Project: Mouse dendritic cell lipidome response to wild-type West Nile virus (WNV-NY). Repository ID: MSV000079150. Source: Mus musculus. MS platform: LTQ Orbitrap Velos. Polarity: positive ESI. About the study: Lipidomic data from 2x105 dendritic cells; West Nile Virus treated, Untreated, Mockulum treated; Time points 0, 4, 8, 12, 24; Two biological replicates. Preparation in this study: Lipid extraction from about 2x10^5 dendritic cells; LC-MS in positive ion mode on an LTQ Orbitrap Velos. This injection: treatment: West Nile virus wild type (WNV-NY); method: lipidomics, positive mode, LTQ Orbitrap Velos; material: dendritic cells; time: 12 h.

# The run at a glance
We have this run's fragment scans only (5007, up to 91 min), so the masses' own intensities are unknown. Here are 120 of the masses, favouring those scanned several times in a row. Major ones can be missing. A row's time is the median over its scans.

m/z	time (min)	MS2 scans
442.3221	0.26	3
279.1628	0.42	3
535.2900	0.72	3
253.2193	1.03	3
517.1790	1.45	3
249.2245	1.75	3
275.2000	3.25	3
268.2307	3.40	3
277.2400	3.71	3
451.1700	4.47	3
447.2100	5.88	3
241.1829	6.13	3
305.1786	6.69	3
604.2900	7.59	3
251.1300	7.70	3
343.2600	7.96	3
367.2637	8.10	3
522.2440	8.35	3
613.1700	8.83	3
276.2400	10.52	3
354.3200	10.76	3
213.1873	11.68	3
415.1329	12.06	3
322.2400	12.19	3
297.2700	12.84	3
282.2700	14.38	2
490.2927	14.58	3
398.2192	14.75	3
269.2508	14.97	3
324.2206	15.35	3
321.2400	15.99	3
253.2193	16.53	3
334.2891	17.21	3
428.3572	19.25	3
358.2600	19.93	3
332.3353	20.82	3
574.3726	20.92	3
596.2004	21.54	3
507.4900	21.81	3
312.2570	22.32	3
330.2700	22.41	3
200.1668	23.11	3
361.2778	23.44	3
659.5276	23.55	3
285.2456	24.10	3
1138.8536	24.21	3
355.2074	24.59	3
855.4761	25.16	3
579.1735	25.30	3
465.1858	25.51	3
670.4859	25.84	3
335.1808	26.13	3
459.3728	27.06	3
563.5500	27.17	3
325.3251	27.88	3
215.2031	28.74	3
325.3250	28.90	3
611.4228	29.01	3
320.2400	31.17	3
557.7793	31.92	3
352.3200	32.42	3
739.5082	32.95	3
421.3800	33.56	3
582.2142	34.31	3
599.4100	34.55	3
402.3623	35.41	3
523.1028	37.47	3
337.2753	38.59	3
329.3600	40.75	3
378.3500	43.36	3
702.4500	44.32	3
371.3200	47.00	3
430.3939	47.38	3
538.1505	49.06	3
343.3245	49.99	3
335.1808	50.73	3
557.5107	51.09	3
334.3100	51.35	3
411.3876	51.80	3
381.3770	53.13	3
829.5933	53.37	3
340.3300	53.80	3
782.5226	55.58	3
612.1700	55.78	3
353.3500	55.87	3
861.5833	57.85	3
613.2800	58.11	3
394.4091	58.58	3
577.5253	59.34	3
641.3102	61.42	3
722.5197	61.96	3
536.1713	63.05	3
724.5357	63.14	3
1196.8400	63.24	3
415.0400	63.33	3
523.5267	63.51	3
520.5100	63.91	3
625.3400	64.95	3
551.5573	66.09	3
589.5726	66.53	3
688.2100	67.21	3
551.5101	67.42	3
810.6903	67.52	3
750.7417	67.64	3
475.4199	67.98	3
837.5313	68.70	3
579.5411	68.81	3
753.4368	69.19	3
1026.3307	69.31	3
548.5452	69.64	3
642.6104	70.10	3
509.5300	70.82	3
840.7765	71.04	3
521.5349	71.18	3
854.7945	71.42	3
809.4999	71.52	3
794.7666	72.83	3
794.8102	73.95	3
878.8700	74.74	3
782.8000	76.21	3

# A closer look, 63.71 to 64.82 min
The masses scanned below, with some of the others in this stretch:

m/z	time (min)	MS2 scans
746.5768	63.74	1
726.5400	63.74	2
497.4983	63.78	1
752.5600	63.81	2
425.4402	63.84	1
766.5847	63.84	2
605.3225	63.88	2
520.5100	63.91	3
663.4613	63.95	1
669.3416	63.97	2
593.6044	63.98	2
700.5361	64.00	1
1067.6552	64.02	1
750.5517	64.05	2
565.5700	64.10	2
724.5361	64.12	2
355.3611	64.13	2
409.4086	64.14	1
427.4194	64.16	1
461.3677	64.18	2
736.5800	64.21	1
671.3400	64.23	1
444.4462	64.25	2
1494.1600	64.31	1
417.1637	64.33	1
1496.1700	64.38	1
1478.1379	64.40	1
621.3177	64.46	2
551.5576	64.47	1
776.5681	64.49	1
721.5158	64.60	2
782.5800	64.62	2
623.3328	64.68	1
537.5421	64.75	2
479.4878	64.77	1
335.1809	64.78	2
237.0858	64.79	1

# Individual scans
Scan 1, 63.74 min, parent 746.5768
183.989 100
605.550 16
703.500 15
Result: Ion formula probably C41H81NO8P+.

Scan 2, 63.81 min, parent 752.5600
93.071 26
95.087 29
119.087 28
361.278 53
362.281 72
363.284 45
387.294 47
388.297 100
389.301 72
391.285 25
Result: Ranked ion formulas (unconfirmed): C43H79NO7P+, score 0.12. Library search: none.

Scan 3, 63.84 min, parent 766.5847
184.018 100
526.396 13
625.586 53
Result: Ion formula probably C44H81NO7P+. This scan alone may not settle the call. (p = 0.70).
Assigned peaks:
184.018: C7H7NO3P+
526.396: C26H57NO7P+

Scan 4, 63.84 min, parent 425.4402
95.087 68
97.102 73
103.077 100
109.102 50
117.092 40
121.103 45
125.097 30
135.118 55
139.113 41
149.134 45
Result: [M+H]+ of C28H56O2; a weak lead is methyl heptacosanoate, CCCCCCCCCCCCCCCCCCCCCCCCCCC(=O)OC or something close to it. (p = 0.50).
Ranked candidates for C28H56O2 [M+H]+:
14% methyl heptacosanoate, CCCCCCCCCCCCCCCCCCCCCCCCCCC(=O)OC
4% ethyl hexacosanoate, CCCCCCCCCCCCCCCCCCCCCCCCCC(=O)OCC
3% octacosanoate, CCCCCCCCCCCCCCCCCCCCCCCCCCCC(=O)O
79% other
Assigned peaks:
95.087: C7H11+
97.102: C7H13+
103.077: C5H11O2+
109.102: C8H13+
117.092: C6H13O2+
121.103: C9H13+
125.097: C8H13O+
135.118: C10H15+
139.113: C9H15O+
149.134: C11H17+

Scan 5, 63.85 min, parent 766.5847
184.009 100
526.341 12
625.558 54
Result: Ion formula probably C44H81NO7P+. This scan alone may not settle the call. (p = 0.70).
Assigned peaks:
526.341: C28H49NO6P+

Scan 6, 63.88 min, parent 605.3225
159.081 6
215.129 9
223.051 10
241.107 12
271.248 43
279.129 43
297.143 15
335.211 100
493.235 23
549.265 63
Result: [M+H]+ of C33H50O6P2, probably Bis (2,4-di-tert-butylphenyl) pentaerythritol diphosphite, CC(C)(C)c1ccc(OP2OCC3(CO2)COP(Oc2ccc(C(C)(C)C)cc2C(C)(C)C)OC3)c(C(C)(C)C)c1. This scan alone may not settle the call. (p = 0.73).
Ranked candidates for C33H50O6P2 [M+H]+:
73% Bis (2,4-di-tert-butylphenyl) pentaerythritol diphosphite, CC(C)(C)c1ccc(OP2OCC3(CO2)COP(Oc2ccc(C(C)(C)C)cc2C(C)(C)C)OC3)c(C(C)(C)C)c1
27% other
Assigned peaks:
159.081: C11H11O+
223.051: C4H17O6P2+
493.235: C26H39O5P2+
549.265: C29H43O6P2+

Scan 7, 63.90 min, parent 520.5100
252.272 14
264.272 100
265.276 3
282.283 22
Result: [M+H-H2O]+ of Cer 18:1;O2/16:0, C34H67NO3 (rule-based lipid annotation). Double-bond positions are not determined.
Assigned peaks:
252.272: C17H34N+
264.272: C18H34N+
282.283: C18H36NO+

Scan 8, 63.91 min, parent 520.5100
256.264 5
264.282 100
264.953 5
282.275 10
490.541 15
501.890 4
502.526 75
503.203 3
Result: Likely the lipid Cer 34:1;O2 (C34H67NO3, [M+H-H2O]+). This scan alone may not settle the call. (p = 0.71).
Assigned peaks:
256.264: C16H34NO+

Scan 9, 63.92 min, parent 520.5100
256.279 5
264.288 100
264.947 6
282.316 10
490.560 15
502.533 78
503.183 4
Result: Composition C34H66NO2+; not identified further. This scan alone may not settle the call. Some main peaks are unassigned, so the spectrum may be mixed.

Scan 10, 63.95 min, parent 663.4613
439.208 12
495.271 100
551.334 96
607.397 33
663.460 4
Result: [M+H]+ of C42H63O4P, probably Tris(2,4-di-tert-butylphenyl)phosphate, CC(C)(C)c1ccc(OP(=O)(Oc2ccc(C(C)(C)C)cc2C(C)(C)C)Oc2ccc(C(C)(C)C)cc2C(C)(C)C)c(C(C)(C)C)c1. (p = 0.80). Class: Organic phosphoric acids and derivatives.
Ranked candidates for C42H63O4P [M+H]+:
80% Tris(2,4-di-tert-butylphenyl)phosphate, CC(C)(C)c1ccc(OP(=O)(Oc2ccc(C(C)(C)C)cc2C(C)(C)C)Oc2ccc(C(C)(C)C)cc2C(C)(C)C)c(C(C)(C)C)c1
4% tris(3,5-ditert-butylphenyl) phosphate, CC(C)(C)c1cc(OP(=O)(Oc2cc(C(C)(C)C)cc(C(C)(C)C)c2)Oc2cc(C(C)(C)C)cc(C(C)(C)C)c2)cc(C(C)(C)C)c1
16% other
Assigned peaks:
439.208: C26H32O4P+
495.271: C30H40O4P+
551.334: C34H48O4P+
607.397: C38H56O4P+
663.460: precursor

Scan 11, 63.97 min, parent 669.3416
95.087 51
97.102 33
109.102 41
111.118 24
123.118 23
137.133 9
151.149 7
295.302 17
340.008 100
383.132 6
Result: Small ions: 111.118 C8H15+, 97.102 C7H13+. No formula scored well. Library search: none.

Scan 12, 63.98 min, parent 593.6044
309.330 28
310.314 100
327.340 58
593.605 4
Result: [M+H]+ of C38H76N2O2; probably CCCCCCCCCCCCCCCCCC(=O)NCCNC(=O)CCCCCCCCCCCCCCCCC or a near isomer. (p = 0.75). Class: Fatty Acyls.
Assigned peaks:
309.330: C20H41N2+
310.314: C20H40NO+
327.340: C20H43N2O+
593.605: precursor

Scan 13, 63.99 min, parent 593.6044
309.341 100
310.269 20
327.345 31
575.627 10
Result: [M+H]+ of C38H76N2O2; probably CCCCCCCCCCCCCCCCCC(=O)NCCNC(=O)CCCCCCCCCCCCCCCCC or a near isomer. (p = 0.71) Class: Fatty Acyls. This scan alone may not settle the call.

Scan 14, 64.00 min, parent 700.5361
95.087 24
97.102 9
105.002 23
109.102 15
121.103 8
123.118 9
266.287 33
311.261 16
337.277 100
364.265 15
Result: Composition C39H75NO7P+; not identified further. (p = 0.99). Class: Glycerophospholipids.
Assigned peaks:
95.087: C7H11+
97.102: C7H13+
109.102: C8H13+
121.103: C9H13+
123.118: C9H15+
266.287: C18H36N+
311.261: C19H35O3+
337.277: C21H37O3+

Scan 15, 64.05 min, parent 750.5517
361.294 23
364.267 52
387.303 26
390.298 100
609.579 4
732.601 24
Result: Composition C43H77NO7P+; not identified further. (p = 0.95). Class: Glycerophospholipids. This scan alone may not settle the call.
Assigned peaks:
387.303: C22H44O3P+

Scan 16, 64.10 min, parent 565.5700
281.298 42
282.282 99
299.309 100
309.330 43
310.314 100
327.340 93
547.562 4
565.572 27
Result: [M+H]+ of C36H72N2O2; probably N-[2-(hexadecanoylamino)ethyl]octadecanamide, CCCCCCCCCCCCCCCCCC(=O)NCCNC(=O)CCCCCCCCCCCCCCC or a near isomer. (p = 0.73). Class: Fatty Acyls.
Assigned peaks:
281.298: C18H37N2+
282.282: C18H36NO+
299.309: C18H39N2O+
309.330: C20H41N2+
310.314: C20H40NO+
327.340: C20H43N2O+
565.572: precursor

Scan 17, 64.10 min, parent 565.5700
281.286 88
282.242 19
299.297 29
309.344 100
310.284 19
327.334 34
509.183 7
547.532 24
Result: [M+H]+ of C36H72N2O2; a weak lead is N-[2-(hexadecanoylamino)ethyl]octadecanamide, CCCCCCCCCCCCCCCCCC(=O)NCCNC(=O)CCCCCCCCCCCCCCC or something close to it. This scan alone may not settle the call. (p = 0.69).
Assigned peaks:
281.286: C19H37O+
299.297: C19H39O2+

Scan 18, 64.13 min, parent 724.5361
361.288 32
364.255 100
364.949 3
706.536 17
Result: Composition C41H75NO7P+; not identified further. (p = 0.98). Class: Glycerophospholipids. This scan alone may not settle the call.
Assigned peaks:
361.288: C20H42O3P+

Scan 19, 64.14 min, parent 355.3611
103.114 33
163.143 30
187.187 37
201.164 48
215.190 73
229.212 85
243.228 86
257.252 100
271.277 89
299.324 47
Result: Composition C23H47O2+; not identified further. This scan alone may not settle the call. Some main peaks are unassigned, so the spectrum may be mixed.

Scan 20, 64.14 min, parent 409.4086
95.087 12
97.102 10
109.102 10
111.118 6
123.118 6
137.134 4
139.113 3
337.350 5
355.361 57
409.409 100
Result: Small ions: 111.118 C8H15+, 97.102 C7H13+. Ranked ion formulas (unconfirmed): C27H53O2+, score 0.49. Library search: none.

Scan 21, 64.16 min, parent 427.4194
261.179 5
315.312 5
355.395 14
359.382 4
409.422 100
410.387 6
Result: Ion formula probably C27H55O3+. Another ion of the same compound would help confirm this. Some main peaks are unassigned, so the spectrum may be mixed.

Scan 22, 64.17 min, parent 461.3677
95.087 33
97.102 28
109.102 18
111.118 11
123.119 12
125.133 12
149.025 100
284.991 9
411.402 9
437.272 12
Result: Ion C29H49O4+, likely [M+H]+ of C29H48O4; structure open. (p = 0.84). Class: Benzene and substituted derivatives.
Ranked candidates for C29H48O4 [M+H]+:
19% 1-O-decyl 2-O-undecyl benzene-1,2-dicarboxylate, CCCCCCCCCCCOC(=O)c1ccccc1C(=O)OCCCCCCCCCC
7% 2-henicosoxycarbonylbenzoic acid, CCCCCCCCCCCCCCCCCCCCCOC(=O)c1ccccc1C(=O)O
3% 1-O-decyl 2-O-(9-methyldecyl) benzene-1,2-dicarboxylate, CCCCCCCCCCOC(=O)c1ccccc1C(=O)OCCCCCCCCC(C)C
71% other
Assigned peaks:
95.087: C7H11+
97.102: C7H13+
109.102: C8H13+
111.118: C8H15+
123.119: C9H15+
125.133: C9H17+
149.025: C8H5O3+

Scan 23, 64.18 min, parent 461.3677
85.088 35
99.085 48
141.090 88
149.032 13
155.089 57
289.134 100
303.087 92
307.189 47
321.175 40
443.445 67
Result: Composition C29H49O4+; not identified further. This scan alone may not settle the call. Some main peaks are unassigned, so the spectrum may be mixed.

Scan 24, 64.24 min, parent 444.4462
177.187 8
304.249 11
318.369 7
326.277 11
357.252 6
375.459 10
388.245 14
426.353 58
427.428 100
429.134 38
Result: Ion formula probably C27H58NO3+. This scan alone may not settle the call. Some main peaks are unassigned, so the spectrum may be mixed.

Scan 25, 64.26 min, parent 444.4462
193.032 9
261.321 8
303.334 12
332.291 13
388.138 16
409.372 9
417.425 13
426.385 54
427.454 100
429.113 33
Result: Ion formula probably C27H58NO3+. This scan alone may not settle the call. Some main peaks are unassigned, so the spectrum may be mixed.

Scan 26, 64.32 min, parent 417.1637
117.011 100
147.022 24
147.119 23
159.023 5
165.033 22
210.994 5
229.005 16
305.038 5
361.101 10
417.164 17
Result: [M+H]+ of C19H30O6P2; a weak lead is CC(C)(C)c1ccc(OP2OCC3(COP(O)OC3)CO2)c(C(C)(C)C)c1 or something close to it. (p = 0.52).
Ranked candidates for C19H30O6P2 [M+H]+:
35% CC(C)(C)c1ccc(OP2OCC3(COP(O)OC3)CO2)c(C(C)(C)C)c1
3% CC(C)(C)c1cccc(C(C)(C)C)c1OP1OCC2(COP(O)OC2)CO1 (in silico)
62% other
Assigned peaks:
147.022: C5H8O3P+
147.119: C11H15+
159.023: C6H8O3P+
305.038: C11H15O6P2+
361.101: C15H23O6P2+
417.164: precursor

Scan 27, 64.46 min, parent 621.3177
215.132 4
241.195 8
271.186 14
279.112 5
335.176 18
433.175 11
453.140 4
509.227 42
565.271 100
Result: Composition C33H51O7P2+; not identified further. This scan alone may not settle the call.

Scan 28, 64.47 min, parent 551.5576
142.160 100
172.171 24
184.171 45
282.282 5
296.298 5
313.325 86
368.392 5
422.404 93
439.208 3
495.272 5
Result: Ion C35H71N2O2+, likely [M+H]+ of C35H70N2O2; structure open. (p = 0.99).
Assigned peaks:
142.160: C9H20N+
172.171: C10H22NO+
184.171: C11H22NO+
282.282: C18H36NO+
296.298: C19H38NO+
313.325: C19H41N2O+
368.392: C24H50NO+
422.404: C27H52NO2+

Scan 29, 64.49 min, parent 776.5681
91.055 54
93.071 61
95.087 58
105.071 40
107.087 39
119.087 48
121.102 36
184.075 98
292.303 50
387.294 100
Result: Composition C45H79NO7P+; not identified further. (p = 1.00). Class: Glycerophospholipids.
Assigned peaks:
91.055: C7H7+
93.071: C7H9+
95.087: C7H11+
105.071: C8H9+
107.087: C8H11+
119.087: C9H11+
121.102: C9H13+
184.075: C5H15NO4P+
292.303: C20H38N+
387.294: C25H39O3+

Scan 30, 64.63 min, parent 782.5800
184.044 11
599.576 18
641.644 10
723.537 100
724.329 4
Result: Likely the lipid PC 34:1 (C42H82NO8P, [M+Na]+). This scan alone may not settle the call. (p = 0.88)

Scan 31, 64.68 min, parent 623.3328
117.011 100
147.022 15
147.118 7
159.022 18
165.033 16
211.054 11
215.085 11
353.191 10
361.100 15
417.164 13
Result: Ranked ion formulas (unconfirmed): C33H53O7P2+, score 0.11. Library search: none.

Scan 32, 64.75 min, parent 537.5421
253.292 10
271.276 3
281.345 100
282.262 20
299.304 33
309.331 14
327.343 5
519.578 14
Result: Composition C34H69N2O2+; not identified further. This scan alone may not settle the call. Some main peaks are unassigned, so the spectrum may be mixed.

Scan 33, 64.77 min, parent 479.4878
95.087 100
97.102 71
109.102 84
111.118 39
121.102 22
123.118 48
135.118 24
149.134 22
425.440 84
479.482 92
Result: Ion formula probably C32H63O2+. (p = 0.58).
Assigned peaks:
95.087: C7H11+
97.102: C7H13+
109.102: C8H13+
111.118: C8H15+
121.102: C9H13+
123.118: C9H15+
135.118: C10H15+
149.134: C11H17+
425.440: C28H57O2+
479.482: precursor

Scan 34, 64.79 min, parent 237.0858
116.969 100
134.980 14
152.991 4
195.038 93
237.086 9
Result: Reads as calcium adduct ion (CaC8H21O3S+). (p = 0.93)

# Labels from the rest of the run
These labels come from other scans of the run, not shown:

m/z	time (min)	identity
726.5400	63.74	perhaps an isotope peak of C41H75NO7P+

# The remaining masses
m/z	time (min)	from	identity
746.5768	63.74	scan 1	tentatively C41H81NO8P+
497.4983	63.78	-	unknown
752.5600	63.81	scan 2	unknown
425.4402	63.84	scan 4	tentatively methyl heptacosanoate or an isomer, C28H56O2 [M+H]+
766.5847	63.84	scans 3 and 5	tentatively C44H81NO7P+
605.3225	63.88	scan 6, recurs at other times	likely Bis (2,4-di-tert-butylphenyl) pentaerythritol diphosphite, C33H50O6P2 [M+H]+, usually a lab contaminant (perhaps background, or a peak's tail)
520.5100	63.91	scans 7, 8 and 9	Cer 18:1;O2/16:0, C34H67NO3 [M+H-H2O]+
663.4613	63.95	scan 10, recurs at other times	likely Tris(2,4-di-tert-butylphenyl)phosphate, C42H63O4P [M+H]+, usually a lab contaminant (perhaps background, or a peak's tail)
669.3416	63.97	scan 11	unknown
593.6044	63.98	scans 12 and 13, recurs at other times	likely CCCCCCCCCCCCCCCCCC(=O)NCCNC(=O)CCCCCCCCCCCCCCCCC or an isomer, C38H76N2O2 [M+H]+, usually a lab contaminant (perhaps background, or a peak's tail)
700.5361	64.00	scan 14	C39H75NO7P+
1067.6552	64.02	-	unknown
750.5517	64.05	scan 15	probably C43H77NO7P+
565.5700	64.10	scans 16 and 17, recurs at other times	likely N-[2-(hexadecanoylamino)ethyl]octadecanamide or an isomer, C36H72N2O2 [M+H]+, usually a lab contaminant (perhaps background, or a peak's tail)
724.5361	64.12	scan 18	probably C41H75NO7P+
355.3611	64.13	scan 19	probably C23H47O2+ (the spectrum may be mixed)
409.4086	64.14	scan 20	unknown
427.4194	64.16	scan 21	tentatively C27H55O3+ (the spectrum may be mixed)
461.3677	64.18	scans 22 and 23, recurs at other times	probably C29H48O4 [M+H]+ (perhaps background, or a peak's tail)
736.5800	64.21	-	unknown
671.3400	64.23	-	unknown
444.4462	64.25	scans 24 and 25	tentatively C27H58NO3+ (the spectrum may be mixed)
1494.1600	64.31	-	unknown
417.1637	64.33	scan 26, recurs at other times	tentatively CC(C)(C)c1ccc(OP2OCC3(COP(O)OC3)CO2)c(C(C)(C)C)c1 or an isomer, C19H30O6P2 [M+H]+, usually a lab contaminant (perhaps background, or a peak's tail)
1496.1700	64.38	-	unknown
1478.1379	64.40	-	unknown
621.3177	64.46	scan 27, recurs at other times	probably C33H51O7P2+ (perhaps background, or a peak's tail)
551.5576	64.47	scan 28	probably C35H70N2O2 [M+H]+
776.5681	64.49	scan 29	C45H79NO7P+
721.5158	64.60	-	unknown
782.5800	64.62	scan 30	likely PC 34:1, C42H82NO8P [M+Na]+
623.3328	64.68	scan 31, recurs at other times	unknown (perhaps background, or a peak's tail)
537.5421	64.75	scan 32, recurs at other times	probably C34H69N2O2+ (the spectrum may be mixed) (perhaps background, or a peak's tail)
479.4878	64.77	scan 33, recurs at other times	tentatively C32H63O2+ (perhaps background, or a peak's tail)
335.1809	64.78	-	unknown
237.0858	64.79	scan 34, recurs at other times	probably a calcium adduct ion (perhaps background, or a peak's tail)